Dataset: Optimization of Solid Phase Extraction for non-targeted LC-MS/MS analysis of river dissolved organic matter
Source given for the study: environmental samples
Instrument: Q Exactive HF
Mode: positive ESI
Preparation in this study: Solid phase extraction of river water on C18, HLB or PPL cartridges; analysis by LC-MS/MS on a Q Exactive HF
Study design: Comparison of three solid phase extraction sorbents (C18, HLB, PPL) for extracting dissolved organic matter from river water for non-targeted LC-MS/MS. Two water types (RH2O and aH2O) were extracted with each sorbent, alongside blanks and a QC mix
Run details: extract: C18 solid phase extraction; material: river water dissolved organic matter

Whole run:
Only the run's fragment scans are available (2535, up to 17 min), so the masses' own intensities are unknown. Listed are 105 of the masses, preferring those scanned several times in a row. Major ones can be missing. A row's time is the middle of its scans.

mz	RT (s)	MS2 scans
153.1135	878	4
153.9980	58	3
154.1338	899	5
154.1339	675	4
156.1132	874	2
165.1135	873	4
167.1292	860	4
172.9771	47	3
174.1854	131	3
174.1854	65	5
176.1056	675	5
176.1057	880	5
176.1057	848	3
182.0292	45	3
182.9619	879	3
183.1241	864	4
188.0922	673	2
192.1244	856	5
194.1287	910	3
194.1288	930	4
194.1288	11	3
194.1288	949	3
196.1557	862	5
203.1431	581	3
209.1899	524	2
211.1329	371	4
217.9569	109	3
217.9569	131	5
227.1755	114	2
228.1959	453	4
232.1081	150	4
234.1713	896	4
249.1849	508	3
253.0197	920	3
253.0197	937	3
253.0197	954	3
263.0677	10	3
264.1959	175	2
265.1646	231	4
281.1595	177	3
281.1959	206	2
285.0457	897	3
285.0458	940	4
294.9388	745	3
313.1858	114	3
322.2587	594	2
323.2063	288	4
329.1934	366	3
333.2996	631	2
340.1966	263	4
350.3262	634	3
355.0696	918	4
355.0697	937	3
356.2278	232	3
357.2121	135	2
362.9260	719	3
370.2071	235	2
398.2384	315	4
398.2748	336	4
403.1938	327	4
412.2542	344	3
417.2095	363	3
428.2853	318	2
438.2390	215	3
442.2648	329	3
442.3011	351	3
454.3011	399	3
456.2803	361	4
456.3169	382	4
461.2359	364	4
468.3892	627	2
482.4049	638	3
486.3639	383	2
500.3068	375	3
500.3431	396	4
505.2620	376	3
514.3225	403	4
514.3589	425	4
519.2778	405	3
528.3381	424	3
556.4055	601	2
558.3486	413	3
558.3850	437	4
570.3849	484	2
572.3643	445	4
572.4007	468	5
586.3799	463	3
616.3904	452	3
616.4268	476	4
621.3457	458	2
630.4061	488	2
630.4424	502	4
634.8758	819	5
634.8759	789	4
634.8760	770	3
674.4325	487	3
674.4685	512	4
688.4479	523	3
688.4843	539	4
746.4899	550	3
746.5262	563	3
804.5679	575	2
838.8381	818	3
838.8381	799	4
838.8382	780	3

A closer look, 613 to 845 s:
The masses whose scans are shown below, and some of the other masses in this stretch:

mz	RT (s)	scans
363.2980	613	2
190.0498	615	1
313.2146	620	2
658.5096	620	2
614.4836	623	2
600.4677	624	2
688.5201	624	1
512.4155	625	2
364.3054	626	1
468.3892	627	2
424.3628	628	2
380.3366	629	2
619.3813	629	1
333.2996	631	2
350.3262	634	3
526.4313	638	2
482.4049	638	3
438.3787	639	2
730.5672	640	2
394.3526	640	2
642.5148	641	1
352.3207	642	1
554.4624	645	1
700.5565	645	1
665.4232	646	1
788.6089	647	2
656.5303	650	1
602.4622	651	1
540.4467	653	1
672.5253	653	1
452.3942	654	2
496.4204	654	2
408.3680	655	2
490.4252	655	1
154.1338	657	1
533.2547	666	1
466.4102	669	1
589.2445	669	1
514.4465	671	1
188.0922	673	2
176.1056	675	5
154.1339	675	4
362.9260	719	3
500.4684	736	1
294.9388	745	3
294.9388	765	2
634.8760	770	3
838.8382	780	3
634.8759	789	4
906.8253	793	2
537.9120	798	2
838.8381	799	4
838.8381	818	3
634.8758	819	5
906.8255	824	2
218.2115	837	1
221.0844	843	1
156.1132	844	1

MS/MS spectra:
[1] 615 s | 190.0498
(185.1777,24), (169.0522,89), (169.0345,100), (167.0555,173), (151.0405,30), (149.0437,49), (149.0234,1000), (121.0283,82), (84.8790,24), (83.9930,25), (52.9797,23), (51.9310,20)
Best ion formula, uncertain: C10H8NO3+.
Peaks:
  121.0283 C7H5O2+ (C3H3NO lost)
  149.0234 C8H5O3+ (C2H3N lost)

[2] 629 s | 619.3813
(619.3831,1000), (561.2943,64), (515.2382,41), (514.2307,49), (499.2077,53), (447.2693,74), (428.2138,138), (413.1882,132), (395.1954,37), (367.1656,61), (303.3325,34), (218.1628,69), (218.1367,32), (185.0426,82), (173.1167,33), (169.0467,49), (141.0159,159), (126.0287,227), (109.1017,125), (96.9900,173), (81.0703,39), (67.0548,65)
Low-mass fragments fit 109.1017 C8H13+, 81.0703 C6H9+. No formula scored well. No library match.

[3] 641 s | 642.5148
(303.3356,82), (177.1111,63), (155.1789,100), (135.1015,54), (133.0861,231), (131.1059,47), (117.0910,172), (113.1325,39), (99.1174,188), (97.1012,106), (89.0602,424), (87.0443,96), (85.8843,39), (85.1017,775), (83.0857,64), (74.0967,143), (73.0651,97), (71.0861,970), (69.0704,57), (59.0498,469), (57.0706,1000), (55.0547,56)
C33H72NO10+; most likely C33H68O10 as [M+NH4]+. No structure assigned. Class: Organooxygen compounds.
Candidates for C33H68O10 [M+NH4]+, with the chance of each:
  CCCCCCCCCCCCOCC(C)OCC(C)OCC(C)OCCOCCOCCOCCOCCOCCO 15%
  CCCCCCCCCCCCCOCC(C)OCC(C)OCCOCCOCCOCCOCCOCCOCCO 6%
  other 79%
Peaks:
  55.0547 C4H7+
  57.0706 C4H9+
  59.0498 C3H7O+
  69.0704 C5H9+
  71.0861 C5H11+
  73.0651 C4H9O+
  83.0857 C6H11+
  85.1017 C6H13+
  87.0443 C4H7O2+
  89.0602 C4H9O2+
  97.1012 C7H13+
  99.1174 C7H15+
  117.0910 C6H13O2+
  131.1059 C7H15O2+
  133.0861 C6H13O3+
  135.1015 C6H15O3+
  155.1789 C11H23+

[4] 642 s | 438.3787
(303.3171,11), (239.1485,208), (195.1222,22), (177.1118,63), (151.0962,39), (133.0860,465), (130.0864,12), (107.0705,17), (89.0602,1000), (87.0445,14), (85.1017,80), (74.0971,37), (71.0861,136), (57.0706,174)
C23H52NO6+; most likely C23H48O6 as [M+NH4]+. No structure assigned. Class: Organooxygen compounds.
Peaks:
  57.0706 C4H9+
  71.0861 C5H11+
  85.1017 C6H13+
  239.1485 C10H23O6+

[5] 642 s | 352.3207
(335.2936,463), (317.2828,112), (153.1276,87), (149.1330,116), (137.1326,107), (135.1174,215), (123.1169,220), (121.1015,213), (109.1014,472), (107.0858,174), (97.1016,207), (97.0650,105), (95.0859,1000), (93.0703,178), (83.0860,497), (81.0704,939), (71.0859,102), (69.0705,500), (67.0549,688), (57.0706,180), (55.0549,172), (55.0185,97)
C22H42NO2+; most likely C22H38O2 as [M+NH4]+. No structure assigned.
Peaks:
  55.0185 C3H3O+
  55.0549 C4H7+
  57.0706 C4H9+
  67.0549 C5H7+
  69.0705 C5H9+
  71.0859 C5H11+
  81.0704 C6H9+
  83.0860 C6H11+
  93.0703 C7H9+
  95.0859 C7H11+
  97.0650 C6H9O+
  97.1016 C7H13+
  107.0858 C8H11+
  109.1014 C8H13+
  121.1015 C9H13+
  123.1169 C9H15+
  135.1174 C10H15+
  137.1326 C10H17+
  149.1330 C11H17+
  153.1276 C10H17O+

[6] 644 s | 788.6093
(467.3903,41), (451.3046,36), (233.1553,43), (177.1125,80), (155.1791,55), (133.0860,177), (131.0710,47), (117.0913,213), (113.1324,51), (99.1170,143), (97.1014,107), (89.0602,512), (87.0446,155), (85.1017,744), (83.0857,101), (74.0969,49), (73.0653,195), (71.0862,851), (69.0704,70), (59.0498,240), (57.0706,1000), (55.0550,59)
C40H86NO13+; most likely C40H82O13 as [M+NH4]+. No structure assigned. Class: Organooxygen compounds.
Candidates for C40H82O13 [M+NH4]+, with the chance of each:
  CCCCCCCCCCCCOCC(C)OCC(C)OCC(C)OCC(C)OCCOCCOCCOCCOCCOCCOCCOCCO (in silico) 17%
  CCCCCCCCCCCCCCCCOCCOCCOCCOCCOCCOCCOCCOCCOCCOCCOCCOCCO 3%
  other 80%
Peaks:
  55.0550 C4H7+
  57.0706 C4H9+
  59.0498 C3H7O+
  69.0704 C5H9+
  71.0862 C5H11+
  73.0653 C4H9O+
  83.0857 C6H11+
  85.1017 C6H13+
  87.0446 C4H7O2+
  89.0602 C4H9O2+
  97.1014 C7H13+
  99.1170 C7H15+
  113.1324 C8H17+
  117.0913 C6H13O2+
  131.0710 C6H11O3+
  133.0860 C6H13O3+
  155.1791 C11H23+
  177.1125 C8H17O4+

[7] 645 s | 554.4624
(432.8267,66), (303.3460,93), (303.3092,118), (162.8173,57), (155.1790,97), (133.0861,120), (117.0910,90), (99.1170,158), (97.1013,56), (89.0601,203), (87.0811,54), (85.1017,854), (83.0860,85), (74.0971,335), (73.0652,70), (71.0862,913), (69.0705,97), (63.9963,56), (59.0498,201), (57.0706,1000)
Composition C29H64NO8+; not identified further. Class: Organooxygen compounds.
Peaks:
  57.0706 C4H9+
  59.0498 C3H7O+
  69.0705 C5H9+
  71.0862 C5H11+
  73.0652 C4H9O+
  83.0860 C6H11+
  85.1017 C6H13+
  87.0811 C5H11O+
  97.1013 C7H13+
  99.1170 C7H15+
  117.0910 C6H13O2+
  155.1790 C11H23+

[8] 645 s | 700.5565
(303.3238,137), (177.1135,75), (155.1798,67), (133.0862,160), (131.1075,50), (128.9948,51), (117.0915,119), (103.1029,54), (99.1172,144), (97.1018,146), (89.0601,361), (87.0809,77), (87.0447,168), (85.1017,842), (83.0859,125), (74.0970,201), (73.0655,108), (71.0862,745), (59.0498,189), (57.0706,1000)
Composition C36H78NO11+; not identified further.
Peaks:
  57.0706 C4H9+
  59.0498 C3H7O+
  71.0862 C5H11+
  73.0655 C4H9O+
  83.0859 C6H11+
  85.1017 C6H13+
  87.0447 C4H7O2+
  87.0809 C5H11O+
  89.0601 C4H9O2+
  97.1018 C7H13+
  99.1172 C7H15+
  117.0915 C6H13O2+
  131.1075 C7H15O2+
  133.0862 C6H13O3+
  155.1798 C11H23+

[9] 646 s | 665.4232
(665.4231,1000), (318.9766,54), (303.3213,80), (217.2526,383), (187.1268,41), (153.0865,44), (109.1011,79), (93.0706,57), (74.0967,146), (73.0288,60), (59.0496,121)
Low-mass fragments fit 109.1011 C8H13+, 74.0967 C4H12N+, 73.0288 C3H5O2+, 59.0496 C3H7O+. No formula scored well. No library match.

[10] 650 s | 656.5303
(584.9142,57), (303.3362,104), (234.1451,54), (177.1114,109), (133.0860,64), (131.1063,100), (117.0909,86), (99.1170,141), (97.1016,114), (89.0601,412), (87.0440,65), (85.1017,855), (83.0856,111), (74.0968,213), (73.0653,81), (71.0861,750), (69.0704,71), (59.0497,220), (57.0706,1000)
Composition C34H74NO10+; not identified further. Class: Organooxygen compounds.
Peaks:
  57.0706 C4H9+
  59.0497 C3H7O+
  69.0704 C5H9+
  71.0861 C5H11+
  73.0653 C4H9O+
  83.0856 C6H11+
  85.1017 C6H13+
  87.0440 C4H7O2+
  97.1016 C7H13+
  99.1170 C7H15+
  117.0909 C6H13O2+
  131.1063 C7H15O2+

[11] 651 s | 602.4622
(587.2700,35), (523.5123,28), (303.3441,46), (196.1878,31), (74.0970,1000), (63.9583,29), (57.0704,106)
Tentative formulas, best first: C33H64NO8+ 0.61. If right, neutral C33H63NO8, [M+H]+. Under C33H64NO8+: assigned ions: 74.0970 C4H12N+, 57.0704 C4H9+. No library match.

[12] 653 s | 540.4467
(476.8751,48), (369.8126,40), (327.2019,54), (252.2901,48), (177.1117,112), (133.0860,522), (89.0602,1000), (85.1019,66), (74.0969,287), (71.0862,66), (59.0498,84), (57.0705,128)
Composition C28H62NO8+; not identified further. Class: Organooxygen compounds.
Peaks:
  57.0705 C4H9+
  59.0498 C3H7O+
  71.0862 C5H11+
  85.1019 C6H13+
  327.2019 C14H31O8+

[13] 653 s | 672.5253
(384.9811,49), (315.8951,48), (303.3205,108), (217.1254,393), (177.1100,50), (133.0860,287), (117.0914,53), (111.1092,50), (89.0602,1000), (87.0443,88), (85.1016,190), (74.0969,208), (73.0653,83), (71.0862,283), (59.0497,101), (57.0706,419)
Composition C34H74NO11+; not identified further.
Peaks:
  57.0706 C4H9+
  59.0497 C3H7O+
  71.0862 C5H11+
  73.0653 C4H9O+
  85.1016 C6H13+
  87.0443 C4H7O2+
  89.0602 C4H9O2+
  117.0914 C6H13O2+
  133.0860 C6H13O3+

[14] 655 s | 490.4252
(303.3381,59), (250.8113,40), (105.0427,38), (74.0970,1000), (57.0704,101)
Tentative formulas, best first: C31H56NO3+ 0.77. Under C31H56NO3+: fragment formulas: 74.0970 C4H12N+, 57.0704 C4H9+. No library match.

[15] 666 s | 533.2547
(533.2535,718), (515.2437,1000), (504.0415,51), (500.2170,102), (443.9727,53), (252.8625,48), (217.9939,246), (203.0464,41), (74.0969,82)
C33H33N4O3+; most likely C33H32N4O3 as [M+H]+. No structure assigned. Class: Tetrapyrroles and derivatives. A better scan would help confirm this.
Peaks:
  74.0969 C4H12N+
  515.2437 C33H31N4O2+ (H2O lost)
  533.2535 C33H33N4O3+ precursor

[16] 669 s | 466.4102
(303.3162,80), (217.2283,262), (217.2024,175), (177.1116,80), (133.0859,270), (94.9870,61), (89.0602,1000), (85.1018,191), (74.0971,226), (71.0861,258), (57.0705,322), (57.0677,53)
Composition C25H56NO6+; not identified further. Class: Organooxygen compounds.
Peaks:
  57.0705 C4H9+
  71.0861 C5H11+
  85.1018 C6H13+

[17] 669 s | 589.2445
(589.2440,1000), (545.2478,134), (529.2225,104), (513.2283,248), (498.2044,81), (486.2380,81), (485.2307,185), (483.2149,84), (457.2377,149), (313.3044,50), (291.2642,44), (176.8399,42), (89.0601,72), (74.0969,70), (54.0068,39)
Low-mass fragments fit 89.0601 C4H9O2+, 74.0969 C4H12N+. Often a marker: 89.0601 (polyethylene glycol unit); isomers are possible. No formula scored well. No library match.

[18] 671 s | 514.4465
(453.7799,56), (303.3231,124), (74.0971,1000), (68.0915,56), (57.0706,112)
Best ion formula, uncertain: C30H60NO5+.
Peaks:
  57.0706 C4H9+
  74.0971 C4H12N+

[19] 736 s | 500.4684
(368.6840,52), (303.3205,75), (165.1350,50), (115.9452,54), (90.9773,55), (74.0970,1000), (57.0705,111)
Low-mass fragments fit 74.0970 C4H12N+. Tentative formulas, best first: C30H62NO4+ 0.34. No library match.

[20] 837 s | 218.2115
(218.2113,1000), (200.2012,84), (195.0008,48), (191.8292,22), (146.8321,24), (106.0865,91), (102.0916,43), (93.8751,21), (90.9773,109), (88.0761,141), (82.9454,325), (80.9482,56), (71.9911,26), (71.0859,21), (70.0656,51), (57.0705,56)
Composition C12H28NO2+; not identified further.

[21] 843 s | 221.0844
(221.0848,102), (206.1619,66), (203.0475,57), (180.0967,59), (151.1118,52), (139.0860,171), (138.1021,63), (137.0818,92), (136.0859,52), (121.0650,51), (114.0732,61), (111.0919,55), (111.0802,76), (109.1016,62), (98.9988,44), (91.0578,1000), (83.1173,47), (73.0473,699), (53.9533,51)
Likely metal adduct ion.

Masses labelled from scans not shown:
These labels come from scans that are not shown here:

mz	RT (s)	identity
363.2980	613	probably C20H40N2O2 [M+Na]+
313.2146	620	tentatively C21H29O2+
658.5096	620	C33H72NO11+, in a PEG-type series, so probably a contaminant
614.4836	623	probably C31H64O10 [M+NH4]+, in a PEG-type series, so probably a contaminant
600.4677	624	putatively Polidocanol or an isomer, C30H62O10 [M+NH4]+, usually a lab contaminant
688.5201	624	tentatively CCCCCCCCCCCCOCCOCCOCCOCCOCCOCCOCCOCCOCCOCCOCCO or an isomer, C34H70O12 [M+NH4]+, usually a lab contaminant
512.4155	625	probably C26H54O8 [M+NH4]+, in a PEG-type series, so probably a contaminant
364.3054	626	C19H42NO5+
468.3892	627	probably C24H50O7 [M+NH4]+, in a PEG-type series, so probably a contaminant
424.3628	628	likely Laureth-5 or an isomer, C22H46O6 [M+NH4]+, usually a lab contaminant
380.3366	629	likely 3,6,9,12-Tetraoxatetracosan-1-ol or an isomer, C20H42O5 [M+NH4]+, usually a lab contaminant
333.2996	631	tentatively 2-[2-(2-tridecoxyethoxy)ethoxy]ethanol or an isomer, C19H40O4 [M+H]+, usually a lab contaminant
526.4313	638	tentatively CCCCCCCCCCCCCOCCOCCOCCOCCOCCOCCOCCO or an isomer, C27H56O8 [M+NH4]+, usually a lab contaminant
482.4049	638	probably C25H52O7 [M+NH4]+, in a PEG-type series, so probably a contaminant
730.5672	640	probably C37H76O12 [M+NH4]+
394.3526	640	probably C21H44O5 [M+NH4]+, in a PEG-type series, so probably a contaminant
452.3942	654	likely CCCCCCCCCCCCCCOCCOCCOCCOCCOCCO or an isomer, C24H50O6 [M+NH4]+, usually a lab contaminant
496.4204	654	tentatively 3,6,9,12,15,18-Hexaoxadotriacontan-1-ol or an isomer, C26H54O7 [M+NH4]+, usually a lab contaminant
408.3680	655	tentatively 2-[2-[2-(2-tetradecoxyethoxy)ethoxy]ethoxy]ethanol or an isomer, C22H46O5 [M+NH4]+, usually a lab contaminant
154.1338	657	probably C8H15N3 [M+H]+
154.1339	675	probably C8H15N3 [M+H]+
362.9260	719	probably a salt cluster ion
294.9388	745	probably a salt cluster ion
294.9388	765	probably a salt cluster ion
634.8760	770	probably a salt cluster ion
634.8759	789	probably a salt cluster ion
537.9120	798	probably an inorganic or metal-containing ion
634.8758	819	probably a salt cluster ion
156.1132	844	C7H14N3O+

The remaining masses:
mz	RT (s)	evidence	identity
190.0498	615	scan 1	tentatively C10H8NO3+
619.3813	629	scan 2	not assigned
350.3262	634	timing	probably [M+NH4]+ of the molecule that gives 333.2996 (tentatively 2-[2-(2-tridecoxyethoxy)ethoxy]ethanol or an isomer), usually a lab contaminant
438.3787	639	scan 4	probably C23H48O6 [M+NH4]+, in a PEG-type series, so probably a contaminant
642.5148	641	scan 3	probably C33H68O10 [M+NH4]+
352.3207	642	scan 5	probably C22H38O2 [M+NH4]+
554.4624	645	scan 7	C29H64NO8+
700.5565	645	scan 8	C36H78NO11+
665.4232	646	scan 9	not assigned
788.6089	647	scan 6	probably C40H82O13 [M+NH4]+
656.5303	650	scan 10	C34H74NO10+
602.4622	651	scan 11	not assigned
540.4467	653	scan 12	C28H62NO8+, in a PEG-type series, so probably a contaminant
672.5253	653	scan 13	C34H74NO11+
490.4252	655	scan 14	not assigned
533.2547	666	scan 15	probably C33H32N4O3 [M+H]+
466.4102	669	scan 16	C25H56NO6+
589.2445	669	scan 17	not assigned
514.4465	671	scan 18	tentatively C30H60NO5+
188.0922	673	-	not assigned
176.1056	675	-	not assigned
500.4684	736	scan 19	not assigned
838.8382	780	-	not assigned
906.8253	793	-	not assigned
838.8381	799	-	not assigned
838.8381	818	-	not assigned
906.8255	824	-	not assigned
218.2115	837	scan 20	probably C12H28NO2+
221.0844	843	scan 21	probably a metal adduct ion

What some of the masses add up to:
- At 631 s, 2 masses probably come from one molecule, tentatively 2-[2-(2-tridecoxyethoxy)ethoxy]ethanol or an isomer (C19H40O4), usually a lab contaminant: 333.2996 [M+H]+ and 350.3262 [M+NH4]+.